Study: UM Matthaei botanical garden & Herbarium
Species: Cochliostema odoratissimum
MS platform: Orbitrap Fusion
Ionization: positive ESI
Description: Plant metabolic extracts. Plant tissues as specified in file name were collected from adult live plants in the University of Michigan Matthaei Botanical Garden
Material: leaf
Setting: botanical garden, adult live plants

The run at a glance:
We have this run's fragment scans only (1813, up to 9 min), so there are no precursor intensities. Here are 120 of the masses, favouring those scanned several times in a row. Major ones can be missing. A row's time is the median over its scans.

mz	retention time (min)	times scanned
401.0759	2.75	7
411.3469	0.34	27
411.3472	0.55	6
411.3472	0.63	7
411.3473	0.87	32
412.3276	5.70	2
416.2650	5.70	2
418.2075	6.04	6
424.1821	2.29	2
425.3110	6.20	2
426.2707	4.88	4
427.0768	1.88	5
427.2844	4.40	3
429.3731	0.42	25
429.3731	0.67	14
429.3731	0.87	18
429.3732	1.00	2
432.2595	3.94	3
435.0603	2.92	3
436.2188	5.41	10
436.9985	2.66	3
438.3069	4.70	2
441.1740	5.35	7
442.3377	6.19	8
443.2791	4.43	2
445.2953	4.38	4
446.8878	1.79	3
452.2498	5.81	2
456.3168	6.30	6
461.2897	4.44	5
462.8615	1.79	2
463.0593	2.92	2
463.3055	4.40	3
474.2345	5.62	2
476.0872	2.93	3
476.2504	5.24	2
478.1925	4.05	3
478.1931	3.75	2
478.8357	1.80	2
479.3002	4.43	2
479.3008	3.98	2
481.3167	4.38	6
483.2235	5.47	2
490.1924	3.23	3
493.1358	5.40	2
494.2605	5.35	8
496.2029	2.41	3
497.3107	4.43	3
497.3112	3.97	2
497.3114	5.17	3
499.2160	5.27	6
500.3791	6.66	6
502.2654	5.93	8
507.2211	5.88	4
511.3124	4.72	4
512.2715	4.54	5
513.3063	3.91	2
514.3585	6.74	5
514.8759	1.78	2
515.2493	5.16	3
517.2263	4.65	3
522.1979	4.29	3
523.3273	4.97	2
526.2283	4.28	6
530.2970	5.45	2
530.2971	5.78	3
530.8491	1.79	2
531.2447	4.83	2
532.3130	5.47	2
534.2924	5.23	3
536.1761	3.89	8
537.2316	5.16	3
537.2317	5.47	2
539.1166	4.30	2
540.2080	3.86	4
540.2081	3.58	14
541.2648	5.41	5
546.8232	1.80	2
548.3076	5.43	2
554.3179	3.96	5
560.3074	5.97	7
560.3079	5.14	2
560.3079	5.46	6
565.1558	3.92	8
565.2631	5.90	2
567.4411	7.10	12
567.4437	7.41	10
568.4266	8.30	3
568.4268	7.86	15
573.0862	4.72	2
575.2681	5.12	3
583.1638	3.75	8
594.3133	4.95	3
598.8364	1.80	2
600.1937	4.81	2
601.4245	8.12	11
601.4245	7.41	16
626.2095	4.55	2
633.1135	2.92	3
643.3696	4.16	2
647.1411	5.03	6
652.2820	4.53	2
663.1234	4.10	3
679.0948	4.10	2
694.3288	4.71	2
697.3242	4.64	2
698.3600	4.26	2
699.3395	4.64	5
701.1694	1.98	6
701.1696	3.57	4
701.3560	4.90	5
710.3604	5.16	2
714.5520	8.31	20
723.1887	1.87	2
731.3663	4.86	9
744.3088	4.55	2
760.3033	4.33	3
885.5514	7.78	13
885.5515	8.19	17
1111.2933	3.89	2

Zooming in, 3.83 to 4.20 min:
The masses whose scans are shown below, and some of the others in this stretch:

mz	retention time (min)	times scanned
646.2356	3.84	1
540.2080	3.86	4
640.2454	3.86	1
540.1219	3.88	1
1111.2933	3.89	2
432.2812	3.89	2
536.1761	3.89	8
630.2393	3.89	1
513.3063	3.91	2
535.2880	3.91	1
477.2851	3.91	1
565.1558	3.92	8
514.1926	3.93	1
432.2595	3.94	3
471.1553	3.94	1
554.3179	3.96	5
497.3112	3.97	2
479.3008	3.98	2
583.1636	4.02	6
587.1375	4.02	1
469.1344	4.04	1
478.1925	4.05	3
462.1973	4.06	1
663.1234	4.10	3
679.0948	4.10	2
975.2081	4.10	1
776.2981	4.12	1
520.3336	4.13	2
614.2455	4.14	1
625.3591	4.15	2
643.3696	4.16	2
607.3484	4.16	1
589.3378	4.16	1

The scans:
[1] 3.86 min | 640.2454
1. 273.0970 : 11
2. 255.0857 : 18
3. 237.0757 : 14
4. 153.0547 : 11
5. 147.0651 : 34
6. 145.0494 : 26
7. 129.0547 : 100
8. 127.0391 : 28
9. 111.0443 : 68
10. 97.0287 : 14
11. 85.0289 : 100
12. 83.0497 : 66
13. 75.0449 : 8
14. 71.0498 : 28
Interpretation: Likely formula C26H38O17 ([M+NH4]+, ion C26H42NO17+).
Annotated peaks:
- m/z 273.0970 C12H17O7+
- m/z 255.0857 C12H15O6+
- m/z 237.0757 C12H13O5+
- m/z 153.0547 C8H9O3+
- m/z 147.0651 C6H11O4+
- m/z 145.0494 C6H9O4+
- m/z 129.0547 C6H9O3+
- m/z 127.0391 C6H7O3+
- m/z 111.0443 C6H7O2+
- m/z 97.0287 C5H5O2+
- m/z 85.0289 C4H5O2+
- m/z 83.0497 C5H7O+
- m/z 75.0449 C3H7O2+
- m/z 71.0498 C4H7O+

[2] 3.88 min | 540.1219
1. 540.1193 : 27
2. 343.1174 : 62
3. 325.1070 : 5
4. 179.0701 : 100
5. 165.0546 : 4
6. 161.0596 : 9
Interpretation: Formula candidates: C20H30NO12S2+ 0.09. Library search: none.

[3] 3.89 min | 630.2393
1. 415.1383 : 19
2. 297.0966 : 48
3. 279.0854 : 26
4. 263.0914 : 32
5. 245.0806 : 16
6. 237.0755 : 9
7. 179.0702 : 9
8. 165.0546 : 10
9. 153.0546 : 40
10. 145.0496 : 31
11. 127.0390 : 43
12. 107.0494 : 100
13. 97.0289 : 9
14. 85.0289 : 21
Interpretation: Likely formula C28H36O15 ([M+NH4]+, ion C28H40NO15+).
Annotated peaks:
- m/z 297.0966 C14H17O7+
- m/z 279.0854 C14H15O6+
- m/z 263.0914 C14H15O5+
- m/z 245.0806 C14H13O4+
- m/z 237.0755 C12H13O5+
- m/z 179.0702 C10H11O3+
- m/z 165.0546 C9H9O3+
- m/z 153.0546 C8H9O3+
- m/z 145.0496 C6H9O4+
- m/z 127.0390 C6H7O3+
- m/z 107.0494 C7H7O+
- m/z 97.0289 C5H5O2+
- m/z 85.0289 C4H5O2+

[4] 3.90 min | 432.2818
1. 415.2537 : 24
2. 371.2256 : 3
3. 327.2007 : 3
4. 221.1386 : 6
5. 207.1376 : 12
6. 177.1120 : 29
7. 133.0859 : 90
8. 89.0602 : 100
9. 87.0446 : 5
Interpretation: Likely Nonaethylene glycol, OCCOCCOCCOCCOCCOCCOCCOCCOCCO (C18H38O10, [M+NH4]+). Class: Organooxygen compounds.
Possible structures for C18H38O10 [M+NH4]+ (probability):
- Nonaethylene glycol, OCCOCCOCCOCCOCCOCCOCCOCCOCCO, p=88%
- something else, p=12%
Annotated peaks:
- m/z 415.2537 C18H39O10+ (loss of NH3)
- m/z 221.1386 C10H21O5+ from *CCOCCOCCOCCOCCO
- m/z 207.1376 C13H19O2+
- m/z 177.1120 C8H17O4+ from *CCOCCOCCOCCO
- m/z 133.0859 C6H13O3+ from *CCOCCOCCO
- m/z 89.0602 C4H9O2+ from *CCOCCO
- m/z 87.0446 C4H7O2+

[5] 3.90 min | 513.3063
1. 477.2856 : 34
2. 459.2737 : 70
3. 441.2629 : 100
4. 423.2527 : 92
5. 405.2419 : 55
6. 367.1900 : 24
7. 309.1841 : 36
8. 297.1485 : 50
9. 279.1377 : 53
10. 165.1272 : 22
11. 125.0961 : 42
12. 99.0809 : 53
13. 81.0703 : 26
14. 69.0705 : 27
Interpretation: Likely formula C27H44O9 ([M+H]+, ion C27H45O9+). Class: Steroids and steroid derivatives.
Annotated peaks:
- m/z 477.2856 C27H41O7+ (loss of 2 H2O)
- m/z 459.2737 C27H39O6+ (loss of 3 H2O)
- m/z 441.2629 C27H37O5+
- m/z 423.2527 C27H35O4+
- m/z 279.1377 C19H19O2+
- m/z 165.1272 C11H17O+
- m/z 125.0961 C8H13O+
- m/z 99.0809 C6H11O+
- m/z 81.0703 C6H9+
- m/z 69.0705 C5H9+

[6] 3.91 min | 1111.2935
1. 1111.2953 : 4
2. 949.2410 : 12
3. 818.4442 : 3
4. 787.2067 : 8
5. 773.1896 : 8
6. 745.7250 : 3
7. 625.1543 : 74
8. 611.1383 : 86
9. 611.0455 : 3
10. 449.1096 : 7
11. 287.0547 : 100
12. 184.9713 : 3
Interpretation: Tentatively YGM 4B, COc1cc(-c2[o+]c3cc(O)cc(OC4OC(CO)C(O)C(O)C4O)c3cc2OC2OC(COC(=O)C=Cc3ccc(O)c(O)c3)C(O)C(O)C2OC2OC(COC(=O)C=Cc3ccc(O)c(O)c3)C(O)C(O)C2O)ccc1O or a related isomer (C52H55O27, [M]+). Class: Flavonoids.
Annotated peaks:
- m/z 1111.2953 C52H55O27+ precursor
- m/z 949.2410 C46H45O22+
- m/z 787.2067 C37H39O19+
- m/z 773.1896 C36H37O19+
- m/z 625.1543 C31H29O14+
- m/z 449.1096 C21H21O11+
- m/z 287.0547 C15H11O6+

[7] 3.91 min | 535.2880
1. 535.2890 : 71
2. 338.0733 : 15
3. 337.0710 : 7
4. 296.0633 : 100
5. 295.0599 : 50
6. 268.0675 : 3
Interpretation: Comes out with scan 5, and together they fit one molecule, C27H44O9, as [M+H]+ there and [M+Na]+ here. That would make the ion C27H44NaO9+.

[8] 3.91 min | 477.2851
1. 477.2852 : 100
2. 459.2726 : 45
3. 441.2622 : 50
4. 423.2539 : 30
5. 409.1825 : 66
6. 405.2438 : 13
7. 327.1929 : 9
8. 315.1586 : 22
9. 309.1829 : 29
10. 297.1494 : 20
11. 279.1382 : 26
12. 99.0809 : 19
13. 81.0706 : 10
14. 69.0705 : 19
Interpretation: Appears at about the same time as scan 5, and the two masses fit one molecule, C27H44O9, as [M+H]+ there and [M+H-2H2O]+ here. That would make the ion C27H41O7+.
Annotated peaks:
- m/z 477.2852 C27H41O7+ precursor
- m/z 459.2726 C27H39O6+ (loss of H2O)
- m/z 441.2622 C27H37O5+ (loss of 2 H2O)
- m/z 423.2539 C27H35O4+ (loss of 3 H2O)
- m/z 405.2438 C27H33O3+
- m/z 315.1586 C19H23O4+
- m/z 99.0809 C6H11O+
- m/z 81.0706 C6H9+
- m/z 69.0705 C5H9+

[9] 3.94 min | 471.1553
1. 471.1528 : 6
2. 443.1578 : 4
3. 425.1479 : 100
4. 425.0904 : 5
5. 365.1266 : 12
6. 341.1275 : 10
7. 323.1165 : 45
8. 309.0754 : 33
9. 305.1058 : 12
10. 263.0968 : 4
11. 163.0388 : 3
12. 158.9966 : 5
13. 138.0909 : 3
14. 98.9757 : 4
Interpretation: Formula candidates: C19H27N4O8S+ 0.21. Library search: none.

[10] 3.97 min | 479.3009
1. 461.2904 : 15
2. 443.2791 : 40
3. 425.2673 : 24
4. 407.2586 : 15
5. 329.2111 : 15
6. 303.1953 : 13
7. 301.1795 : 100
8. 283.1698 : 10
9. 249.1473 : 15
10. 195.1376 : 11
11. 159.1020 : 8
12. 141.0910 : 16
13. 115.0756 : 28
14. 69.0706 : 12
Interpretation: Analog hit: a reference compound | CC(CC(O)C(C)(O)C1CCC2(O)C3=CC(=O)C4CC(O)C(O)CC4(C)C3CCC12C)C(C)(O)CO | [M+H-H2O]+ | delta -14.0157 | -CH2. (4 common, 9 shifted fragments) Ion formula C27H43O7+. The formula is firmer than the structure.
Annotated peaks:
- m/z 461.2904 C27H41O6+ (loss of H2O)
- m/z 443.2791 C27H39O5+ (loss of 2 H2O)
- m/z 425.2673 C27H37O4+ (loss of 3 H2O)
- m/z 407.2586 C27H35O3+
- m/z 329.2111 C21H29O3+
- m/z 303.1953 C19H27O3+
- m/z 301.1795 C19H25O3+
- m/z 159.1020 C8H15O3+
- m/z 141.0910 C8H13O2+
- m/z 115.0756 C6H11O2+
- m/z 69.0706 C5H9+

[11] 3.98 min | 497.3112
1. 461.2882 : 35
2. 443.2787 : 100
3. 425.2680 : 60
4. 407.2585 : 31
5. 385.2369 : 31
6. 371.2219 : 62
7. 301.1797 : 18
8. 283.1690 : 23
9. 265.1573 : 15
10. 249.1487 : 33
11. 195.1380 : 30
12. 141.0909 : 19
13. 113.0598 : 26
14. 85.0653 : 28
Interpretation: The ion is C27H45O8+. Class: Steroids and steroid derivatives.
Annotated peaks:
- m/z 461.2882 C27H41O6+ (loss of 2 H2O)
- m/z 443.2787 C27H39O5+ (loss of 3 H2O)
- m/z 425.2680 C27H37O4+
- m/z 407.2585 C27H35O3+
- m/z 385.2369 C24H33O4+
- m/z 249.1487 C15H21O3+
- m/z 195.1380 C12H19O2+
- m/z 141.0909 C8H13O2+
- m/z 113.0598 C6H9O2+
- m/z 85.0653 C5H9O+

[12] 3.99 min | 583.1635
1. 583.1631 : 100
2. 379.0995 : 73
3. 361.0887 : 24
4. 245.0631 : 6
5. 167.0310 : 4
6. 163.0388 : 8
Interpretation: Tentatively COc1cc(C=CC(=O)OC2C(O)C(CO)OC2(CO)OC2OC(COC(C)=O)C(O)C(O)C2O)ccc1O or a related isomer (C24H32O15, [M+Na]+). Class: Cinnamic acids and derivatives.
Possible structures for C24H32O15 [M+Na]+ (probability):
- COc1cc(C=CC(=O)OC2C(O)C(CO)OC2(CO)OC2OC(COC(C)=O)C(O)C(O)C2O)ccc1O, p=18%
- COc1cc(C=CC(=O)OCC2OC(CO)(OC3OC(COC(C)=O)C(O)C(O)C3O)C(O)C2O)ccc1O, p=9%
- COc1cc(C=CC(=O)OC2C(O)C(CO)OC2(CO)OC2OC(CO)C(O)C(O)C2OC(C)=O)ccc1O (in silico), p=6%
- something else, p=67%
Annotated peaks:
- m/z 583.1631 C24H32NaO15+ precursor
- m/z 379.0995 C16H20NaO9+
- m/z 361.0887 C16H18NaO8+
- m/z 245.0631 C8H14NaO7+
- m/z 167.0310 C6H8NaO4+
- m/z 163.0388 C9H7O3+

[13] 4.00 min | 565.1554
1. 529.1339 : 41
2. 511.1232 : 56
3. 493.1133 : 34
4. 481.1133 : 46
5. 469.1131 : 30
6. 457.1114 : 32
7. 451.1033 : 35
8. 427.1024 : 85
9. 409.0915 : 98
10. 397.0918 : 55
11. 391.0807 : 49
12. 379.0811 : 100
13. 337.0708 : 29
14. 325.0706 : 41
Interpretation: The ion is C26H29O14+. Class: Flavonoids.
Annotated peaks:
- m/z 529.1339 C26H25O12+ (loss of 2 H2O)
- m/z 511.1232 C26H23O11+ (loss of 3 H2O)
- m/z 493.1133 C26H21O10+
- m/z 481.1133 C25H21O10+
- m/z 469.1131 C24H21O10+
- m/z 457.1114 C23H21O10+
- m/z 451.1033 C24H19O9+
- m/z 427.1024 C22H19O9+
- m/z 397.0918 C21H17O8+
- m/z 337.0708 C19H13O6+
- m/z 325.0706 C18H13O6+

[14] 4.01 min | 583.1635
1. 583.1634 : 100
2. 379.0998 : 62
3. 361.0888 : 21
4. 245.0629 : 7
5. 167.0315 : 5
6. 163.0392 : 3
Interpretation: Tentatively COc1cc(C=CC(=O)OC2C(O)C(CO)OC2(CO)OC2OC(COC(C)=O)C(O)C(O)C2O)ccc1O or a related isomer (C24H32O15, [M+Na]+). Class: Cinnamic acids and derivatives.
Possible structures for C24H32O15 [M+Na]+ (probability):
- COc1cc(C=CC(=O)OC2C(O)C(CO)OC2(CO)OC2OC(COC(C)=O)C(O)C(O)C2O)ccc1O, p=18%
- COc1cc(C=CC(=O)OCC2OC(CO)(OC3OC(COC(C)=O)C(O)C(O)C3O)C(O)C2O)ccc1O, p=9%
- COc1cc(C=CC(=O)OC2C(O)C(CO)OC2(CO)OC2OC(CO)C(O)C(O)C2OC(C)=O)ccc1O (in silico), p=6%
- something else, p=67%
Annotated peaks:
- m/z 583.1634 C24H32NaO15+ precursor
- m/z 379.0998 C16H20NaO9+
- m/z 361.0888 C16H18NaO8+
- m/z 245.0629 C8H14NaO7+
- m/z 167.0315 C6H8NaO4+
- m/z 163.0392 C9H7O3+

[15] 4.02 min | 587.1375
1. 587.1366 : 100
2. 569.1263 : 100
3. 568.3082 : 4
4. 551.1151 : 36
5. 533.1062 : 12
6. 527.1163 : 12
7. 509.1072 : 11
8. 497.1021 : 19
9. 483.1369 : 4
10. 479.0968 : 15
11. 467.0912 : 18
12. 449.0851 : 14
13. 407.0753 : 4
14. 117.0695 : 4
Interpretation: Tentatively Schaftoside, O=c1cc(-c2ccc(O)cc2)oc2c(C3OCC(O)C(O)C3O)c(O)c(C3OC(CO)C(O)C(O)C3O)c(O)c12 (C26H28O14, [M+Na]+). Class: Flavonoids.
Possible structures for C26H28O14 [M+Na]+ (probability):
- Schaftoside, O=c1cc(-c2ccc(O)cc2)oc2c(C3OCC(O)C(O)C3O)c(O)c(C3OC(CO)C(O)C(O)C3O)c(O)c12, p=61%
- Isoschaftoside, O=c1cc(-c2ccc(O)cc2)oc2c(C3OC(CO)C(O)C(O)C3O)c(O)c(C3OCC(O)C(O)C3O)c(O)c12, p=11%
- COc1ccc(-c2cc(=O)c3c(O)c(C4OCC(O)C(O)C4O)c(O)c(C4OCC(O)C(O)C4O)c3o2)cc1O, p=3%
- something else, p=25%
Annotated peaks:
- m/z 587.1366 C26H28NaO14+ precursor
- m/z 569.1263 C26H26NaO13+ (loss of H2O)
- m/z 527.1163 C24H24NaO12+ (loss of C2H4O2)

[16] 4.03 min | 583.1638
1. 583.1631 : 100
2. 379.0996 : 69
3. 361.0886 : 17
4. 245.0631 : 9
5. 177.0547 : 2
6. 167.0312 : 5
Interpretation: Tentatively COc1cc(C=CC(=O)OC2C(O)C(CO)OC2(CO)OC2OC(COC(C)=O)C(O)C(O)C2O)ccc1O or a related isomer (C24H32O15, [M+Na]+). Class: Cinnamic acids and derivatives.
Possible structures for C24H32O15 [M+Na]+ (probability):
- COc1cc(C=CC(=O)OC2C(O)C(CO)OC2(CO)OC2OC(COC(C)=O)C(O)C(O)C2O)ccc1O, p=18%
- COc1cc(C=CC(=O)OCC2OC(CO)(OC3OC(COC(C)=O)C(O)C(O)C3O)C(O)C2O)ccc1O, p=9%
- COc1cc(C=CC(=O)OC2C(O)C(CO)OC2(CO)OC2OC(CO)C(O)C(O)C2OC(C)=O)ccc1O (in silico), p=6%
- something else, p=67%
Annotated peaks:
- m/z 583.1631 C24H32NaO15+ precursor
- m/z 379.0996 C16H20NaO9+
- m/z 361.0886 C16H18NaO8+
- m/z 245.0631 C8H14NaO7+
- m/z 167.0312 C6H8NaO4+

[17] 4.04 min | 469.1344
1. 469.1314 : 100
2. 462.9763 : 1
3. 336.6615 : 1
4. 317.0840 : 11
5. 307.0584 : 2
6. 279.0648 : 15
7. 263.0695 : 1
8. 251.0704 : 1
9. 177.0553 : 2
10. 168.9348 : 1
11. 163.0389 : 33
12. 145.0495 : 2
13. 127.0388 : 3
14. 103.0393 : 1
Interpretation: Tentative composition C19H26NaO12+. This scan alone may not settle the call.
Possible structures for C19H26O12 [M+Na]+ (probability):
- Gaultherin, COC(=O)c1ccccc1OC1OC(COC2OCC(O)C(O)C2O)C(O)C(O)C1O, p=16%
- Bungeiside D, CC(=O)c1ccc(OC2OC(COC3OCC(O)C(O)C3O)C(O)C(O)C2O)cc1O, p=6%
- something else, p=78%
Annotated peaks:
- m/z 469.1314 C19H26NaO12+ precursor
- m/z 317.0840 C11H18NaO9+
- m/z 279.0648 C17H11O4+
- m/z 251.0704 C16H11O3+
- m/z 177.0553 C10H9O3+
- m/z 163.0389 C9H7O3+
- m/z 145.0495 C6H9O4+
- m/z 127.0388 C6H7O3+
- m/z 103.0393 C4H7O3+

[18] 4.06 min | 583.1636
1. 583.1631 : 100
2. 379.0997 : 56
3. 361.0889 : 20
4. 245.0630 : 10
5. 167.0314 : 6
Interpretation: Tentatively COc1cc(C=CC(=O)OC2C(O)C(CO)OC2(CO)OC2OC(COC(C)=O)C(O)C(O)C2O)ccc1O or a related isomer (C24H32O15, [M+Na]+). Class: Cinnamic acids and derivatives.
Possible structures for C24H32O15 [M+Na]+ (probability):
- COc1cc(C=CC(=O)OC2C(O)C(CO)OC2(CO)OC2OC(COC(C)=O)C(O)C(O)C2O)ccc1O, p=18%
- COc1cc(C=CC(=O)OCC2OC(CO)(OC3OC(COC(C)=O)C(O)C(O)C3O)C(O)C2O)ccc1O, p=9%
- COc1cc(C=CC(=O)OC2C(O)C(CO)OC2(CO)OC2OC(CO)C(O)C(O)C2OC(C)=O)ccc1O (in silico), p=6%
- something else, p=67%
Annotated peaks:
- m/z 583.1631 C24H32NaO15+ precursor
- m/z 379.0997 C16H20NaO9+
- m/z 361.0889 C16H18NaO8+
- m/z 245.0630 C8H14NaO7+
- m/z 167.0314 C6H8NaO4+

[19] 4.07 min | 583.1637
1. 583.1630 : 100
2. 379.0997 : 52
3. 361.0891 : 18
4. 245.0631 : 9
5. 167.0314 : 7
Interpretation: Tentatively COc1cc(C=CC(=O)OC2C(O)C(CO)OC2(CO)OC2OC(COC(C)=O)C(O)C(O)C2O)ccc1O or a related isomer (C24H32O15, [M+Na]+). Class: Cinnamic acids and derivatives.
Possible structures for C24H32O15 [M+Na]+ (probability):
- COc1cc(C=CC(=O)OC2C(O)C(CO)OC2(CO)OC2OC(COC(C)=O)C(O)C(O)C2O)ccc1O, p=18%
- COc1cc(C=CC(=O)OCC2OC(CO)(OC3OC(COC(C)=O)C(O)C(O)C3O)C(O)C2O)ccc1O, p=9%
- COc1cc(C=CC(=O)OC2C(O)C(CO)OC2(CO)OC2OC(CO)C(O)C(O)C2OC(C)=O)ccc1O (in silico), p=6%
- something else, p=67%
Annotated peaks:
- m/z 583.1630 C24H32NaO15+ precursor
- m/z 379.0997 C16H20NaO9+
- m/z 361.0891 C16H18NaO8+
- m/z 245.0631 C8H14NaO7+
- m/z 167.0314 C6H8NaO4+

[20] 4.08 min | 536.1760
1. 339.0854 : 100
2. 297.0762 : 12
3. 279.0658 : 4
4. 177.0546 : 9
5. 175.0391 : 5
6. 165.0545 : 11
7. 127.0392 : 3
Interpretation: Likely formula C25H26O12 ([M+NH4]+, ion C25H30NO12+).
Annotated peaks:
- m/z 339.0854 C19H15O6+
- m/z 297.0762 C17H13O5+
- m/z 279.0658 C17H11O4+
- m/z 177.0546 C10H9O3+
- m/z 175.0391 C10H7O3+
- m/z 165.0545 C9H9O3+

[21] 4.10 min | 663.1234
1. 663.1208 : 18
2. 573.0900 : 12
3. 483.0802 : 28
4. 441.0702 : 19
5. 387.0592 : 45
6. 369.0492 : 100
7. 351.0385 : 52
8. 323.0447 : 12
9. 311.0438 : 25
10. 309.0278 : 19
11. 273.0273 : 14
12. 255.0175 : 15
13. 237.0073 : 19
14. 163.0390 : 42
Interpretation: Formula candidates: C26H31O18S+ 0.09. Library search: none.

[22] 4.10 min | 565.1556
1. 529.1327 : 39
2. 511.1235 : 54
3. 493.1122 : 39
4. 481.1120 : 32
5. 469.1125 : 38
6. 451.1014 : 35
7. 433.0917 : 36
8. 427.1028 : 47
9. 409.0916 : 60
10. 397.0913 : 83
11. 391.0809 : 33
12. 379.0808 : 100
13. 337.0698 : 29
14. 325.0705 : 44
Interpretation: The ion is C26H29O14+. Class: Flavonoids.
Annotated peaks:
- m/z 529.1327 C26H25O12+ (loss of 2 H2O)
- m/z 511.1235 C26H23O11+ (loss of 3 H2O)
- m/z 493.1122 C26H21O10+
- m/z 481.1120 C25H21O10+
- m/z 469.1125 C24H21O10+
- m/z 451.1014 C24H19O9+
- m/z 433.0917 C24H17O8+
- m/z 427.1028 C22H19O9+
- m/z 397.0913 C21H17O8+
- m/z 337.0698 C19H13O6+
- m/z 325.0705 C18H13O6+

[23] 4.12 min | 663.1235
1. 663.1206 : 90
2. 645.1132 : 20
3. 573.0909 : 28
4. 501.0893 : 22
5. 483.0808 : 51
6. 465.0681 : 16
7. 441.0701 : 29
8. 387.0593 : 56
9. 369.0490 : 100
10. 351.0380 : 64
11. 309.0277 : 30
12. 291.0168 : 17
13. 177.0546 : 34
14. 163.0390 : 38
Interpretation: Precursor loses H2O to 645.1132. Formula candidates: C26H31O18S+ 0.11. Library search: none.

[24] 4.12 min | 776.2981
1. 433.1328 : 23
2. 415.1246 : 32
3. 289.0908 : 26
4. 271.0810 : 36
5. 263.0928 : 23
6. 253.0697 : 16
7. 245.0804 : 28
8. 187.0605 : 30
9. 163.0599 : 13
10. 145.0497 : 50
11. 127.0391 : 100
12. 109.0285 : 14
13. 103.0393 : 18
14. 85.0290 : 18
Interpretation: Likely formula C34H46O19 ([M+NH4]+, ion C34H50NO19+).
Annotated peaks:
- m/z 433.1328 C18H25O12+
- m/z 415.1246 C18H23O11+
- m/z 289.0908 C12H17O8+
- m/z 271.0810 C12H15O7+
- m/z 263.0928 C14H15O5+
- m/z 253.0697 C12H13O6+
- m/z 245.0804 C14H13O4+
- m/z 187.0605 C8H11O5+
- m/z 163.0599 C6H11O5+
- m/z 145.0497 C6H9O4+
- m/z 127.0391 C6H7O3+
- m/z 109.0285 C6H5O2+
- m/z 103.0393 C4H7O3+
- m/z 85.0290 C4H5O2+

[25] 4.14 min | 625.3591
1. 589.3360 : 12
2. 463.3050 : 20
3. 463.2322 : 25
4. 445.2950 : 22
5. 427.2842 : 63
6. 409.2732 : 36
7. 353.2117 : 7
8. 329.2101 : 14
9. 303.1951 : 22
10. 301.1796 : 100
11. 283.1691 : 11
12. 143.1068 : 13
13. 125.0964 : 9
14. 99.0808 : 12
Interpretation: Level 2: C33H54O12 | [M+H-H2O]+ | CC(C)(CCC(O)C(C)(O)C1CCC2(O)C3=CC(=O)C4CC(O)C(O)CC4(C)C3CCC12C)OC1OC(CO)C(O)C(O)C1O A positional isomer or stereoisomer could give the same spectrum. Class: Lipids and lipid-like molecules > Steroids and steroid derivatives.
Annotated peaks:
- m/z 463.3050 C27H43O6+
- m/z 445.2950 C27H41O5+
- m/z 427.2842 C27H39O4+
- m/z 329.2101 C21H29O3+
- m/z 303.1951 C19H27O3+
- m/z 301.1796 C19H25O3+
- m/z 283.1691 C19H23O2+
- m/z 143.1068 C8H15O2+
- m/z 125.0964 C8H13O+
- m/z 99.0808 C6H11O+

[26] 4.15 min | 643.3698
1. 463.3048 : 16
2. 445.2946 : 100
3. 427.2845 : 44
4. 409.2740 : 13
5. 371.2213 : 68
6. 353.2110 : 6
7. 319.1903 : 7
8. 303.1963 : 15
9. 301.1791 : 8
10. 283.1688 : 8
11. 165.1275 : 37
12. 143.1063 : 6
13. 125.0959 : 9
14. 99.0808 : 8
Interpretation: Elutes with scan 25, and together they fit one molecule, C33H54O12, as [M+H-H2O]+ there and [M+H]+ here. So this ion is probably C33H55O12+.
Possible structures for C33H54O12 [M+H]+ (probability):
- CC(C)(CCC(O)C(C)(O)C1CCC2(O)C3=CC(=O)C4CC(O)C(O)CC4(C)C3CCC12C)OC1OC(CO)C(O)C(O)C1O, p=4%
- CC(C)(O)CCC(O)C(C)(OC1OC(CO)C(O)C(O)C1O)C1CCC2(O)C3=CC(=O)C4CC(O)C(O)CC4(C)C3CCC12C, p=3%
- CC(C)(O)CCC(OC1OC(CO)C(O)C(O)C1O)C(C)(O)C1CCC2(O)C3=CC(=O)C4CC(O)C(O)CC4(C)C3CCC12C, p=3%
- something else, p=90%
Annotated peaks:
- m/z 463.3048 C27H43O6+
- m/z 445.2946 C27H41O5+
- m/z 353.2110 C23H29O3+
- m/z 319.1903 C19H27O4+
- m/z 303.1963 C19H27O3+
- m/z 301.1791 C19H25O3+
- m/z 283.1688 C19H23O2+
- m/z 165.1275 C11H17O+
- m/z 143.1063 C8H15O2+
- m/z 125.0959 C8H13O+
- m/z 99.0808 C6H11O+

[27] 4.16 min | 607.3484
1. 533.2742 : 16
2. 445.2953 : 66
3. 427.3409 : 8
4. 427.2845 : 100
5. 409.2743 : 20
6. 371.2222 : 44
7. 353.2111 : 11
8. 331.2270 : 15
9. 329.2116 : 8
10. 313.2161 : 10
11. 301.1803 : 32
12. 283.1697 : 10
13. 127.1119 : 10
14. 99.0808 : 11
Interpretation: The ion is C33H51O10+. Class: Steroids and steroid derivatives.
Annotated peaks:
- m/z 533.2742 C29H41O9+ (loss of C4H10O)
- m/z 445.2953 C27H41O5+
- m/z 427.3409 C25H47O5+
- m/z 427.2845 C27H39O4+
- m/z 409.2743 C27H37O3+
- m/z 371.2222 C23H31O4+
- m/z 353.2111 C23H29O3+
- m/z 331.2270 C21H31O3+
- m/z 329.2116 C21H29O3+
- m/z 313.2161 C21H29O2+
- m/z 301.1803 C19H25O3+
- m/z 283.1697 C19H23O2+
- m/z 127.1119 C8H15O+
- m/z 99.0808 C6H11O+

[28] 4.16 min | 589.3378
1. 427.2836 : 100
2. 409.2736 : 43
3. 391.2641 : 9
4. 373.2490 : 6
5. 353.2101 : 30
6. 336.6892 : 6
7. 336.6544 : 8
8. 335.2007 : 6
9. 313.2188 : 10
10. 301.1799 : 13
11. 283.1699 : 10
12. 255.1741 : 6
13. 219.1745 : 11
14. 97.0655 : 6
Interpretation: The ion is C33H49O9+.
Possible structures for C33H48O9 [M+H]+ (probability):
- CC1=C(CCC(C)COC2OC(CO)C(O)C(O)C2O)OC2CC3C4CCC5=CC(=O)CCC5(C)C4CC(=O)C3(C)C12, p=21%
- something else, p=79%
Annotated peaks:
- m/z 427.2836 C27H39O4+
- m/z 409.2736 C27H37O3+
- m/z 391.2641 C27H35O2+
- m/z 353.2101 C23H29O3+
- m/z 335.2007 C23H27O2+
- m/z 301.1799 C19H25O3+
- m/z 283.1699 C19H23O2+
- m/z 255.1741 C18H23O+
- m/z 219.1745 C15H23O+
- m/z 97.0655 C6H9O+

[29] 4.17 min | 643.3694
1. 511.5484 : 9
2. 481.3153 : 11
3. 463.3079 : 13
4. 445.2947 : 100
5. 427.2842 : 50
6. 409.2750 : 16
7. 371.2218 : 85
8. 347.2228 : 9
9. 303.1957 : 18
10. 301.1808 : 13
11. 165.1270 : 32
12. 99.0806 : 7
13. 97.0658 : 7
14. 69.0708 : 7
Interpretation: Comes out with scan 25, and together they fit one molecule, C33H54O12, as [M+H-H2O]+ there and [M+H]+ here. The ion is then C33H55O12+.
Possible structures for C33H54O12 [M+H]+ (probability):
- CC(C)(CCC(O)C(C)(O)C1CCC2(O)C3=CC(=O)C4CC(O)C(O)CC4(C)C3CCC12C)OC1OC(CO)C(O)C(O)C1O, p=12%
- CC(C)(O)CCC(OC1OC(CO)C(O)C(O)C1O)C(C)(O)C1CCC2(O)C3=CC(=O)C4CC(O)C(O)CC4(C)C3CCC12C, p=5%
- CC(C)(O)CCC(O)C(C)(OC1OC(CO)C(O)C(O)C1O)C1CCC2(O)C3=CC(=O)C4CC(O)C(O)CC4(C)C3CCC12C, p=4%
- something else, p=79%
Annotated peaks:
- m/z 481.3153 C27H45O7+
- m/z 463.3079 C27H43O6+
- m/z 445.2947 C27H41O5+
- m/z 347.2228 C21H31O4+
- m/z 303.1957 C19H27O3+
- m/z 301.1808 C19H25O3+
- m/z 165.1270 C11H17O+
- m/z 99.0806 C6H11O+
- m/z 97.0658 C6H9O+
- m/z 69.0708 C5H9+

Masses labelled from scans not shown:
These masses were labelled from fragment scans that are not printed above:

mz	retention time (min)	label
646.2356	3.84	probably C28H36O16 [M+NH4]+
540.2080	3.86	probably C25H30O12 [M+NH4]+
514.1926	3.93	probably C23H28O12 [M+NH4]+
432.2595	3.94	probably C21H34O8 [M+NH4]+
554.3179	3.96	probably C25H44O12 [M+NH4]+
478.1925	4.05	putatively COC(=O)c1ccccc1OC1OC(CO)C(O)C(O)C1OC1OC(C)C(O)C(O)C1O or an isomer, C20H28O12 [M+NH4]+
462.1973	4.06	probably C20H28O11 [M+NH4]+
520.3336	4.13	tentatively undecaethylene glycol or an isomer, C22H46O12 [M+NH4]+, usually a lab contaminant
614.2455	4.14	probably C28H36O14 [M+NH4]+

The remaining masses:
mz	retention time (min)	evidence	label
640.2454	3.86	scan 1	probably C26H38O17 [M+NH4]+
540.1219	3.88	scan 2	unassigned
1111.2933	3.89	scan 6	tentatively YGM 4B or an isomer, C52H55O27 [M]+
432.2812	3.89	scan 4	likely Nonaethylene glycol, C18H38O10 [M+NH4]+, usually a lab contaminant
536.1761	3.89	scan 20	probably C25H26O12 [M+NH4]+
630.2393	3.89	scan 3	probably C28H36O15 [M+NH4]+
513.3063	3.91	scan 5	probably C27H44O9 [M+H]+
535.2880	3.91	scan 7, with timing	probably [M+Na]+ of the molecule that gives 513.3063 (C27H44O9)
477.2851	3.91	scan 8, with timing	probably [M+H-2H2O]+ of the molecule that gives 513.3063 (C27H44O9)
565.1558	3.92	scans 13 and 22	C26H29O14+
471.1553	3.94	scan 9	unassigned
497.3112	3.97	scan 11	C27H45O8+
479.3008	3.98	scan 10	C27H43O7+
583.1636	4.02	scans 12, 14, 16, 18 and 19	tentatively COc1cc(C=CC(=O)OC2C(O)C(CO)OC2(CO)OC2OC(COC(C)=O)C(O)C(O)C2O)ccc1O or an isomer, C24H32O15 [M+Na]+
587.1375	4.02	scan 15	tentatively Schaftoside, C26H28O14 [M+Na]+
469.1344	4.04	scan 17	tentatively C19H26NaO12+
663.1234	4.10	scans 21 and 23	unassigned
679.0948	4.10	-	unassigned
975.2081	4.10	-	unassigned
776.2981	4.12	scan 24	probably C34H46O19 [M+NH4]+
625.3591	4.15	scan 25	putatively CC(C)(CCC(O)C(C)(O)C1CCC2(O)C3=CC(=O)C4CC(O)C(O)CC4(C)C3CCC12C)OC1OC(CO)C(O)C(O)C1O or an isomer, C33H54O12 [M+H-H2O]+
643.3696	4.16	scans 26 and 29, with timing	probably [M+H]+ of the molecule that gives 625.3591 (C33H54O12)
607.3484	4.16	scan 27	C33H51O10+
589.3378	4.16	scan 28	C33H49O9+

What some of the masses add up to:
- At 3.91 min, 3 masses probably come from one molecule, C27H44O9: 513.3063 [M+H]+, 535.2880 [M+Na]+ and 477.2851 [M+H-2H2O]+.
- At 4.15 min, 2 masses probably come from one molecule, putatively CC(C)(CCC(O)C(C)(O)C1CCC2(O)C3=CC(=O)C4CC(O)C(O)CC4(C)C3CCC12C)OC1OC(CO)C(O)C(O)C1O or an isomer (C33H54O12): 625.3591 [M+H-H2O]+ and 643.3696 [M+H]+.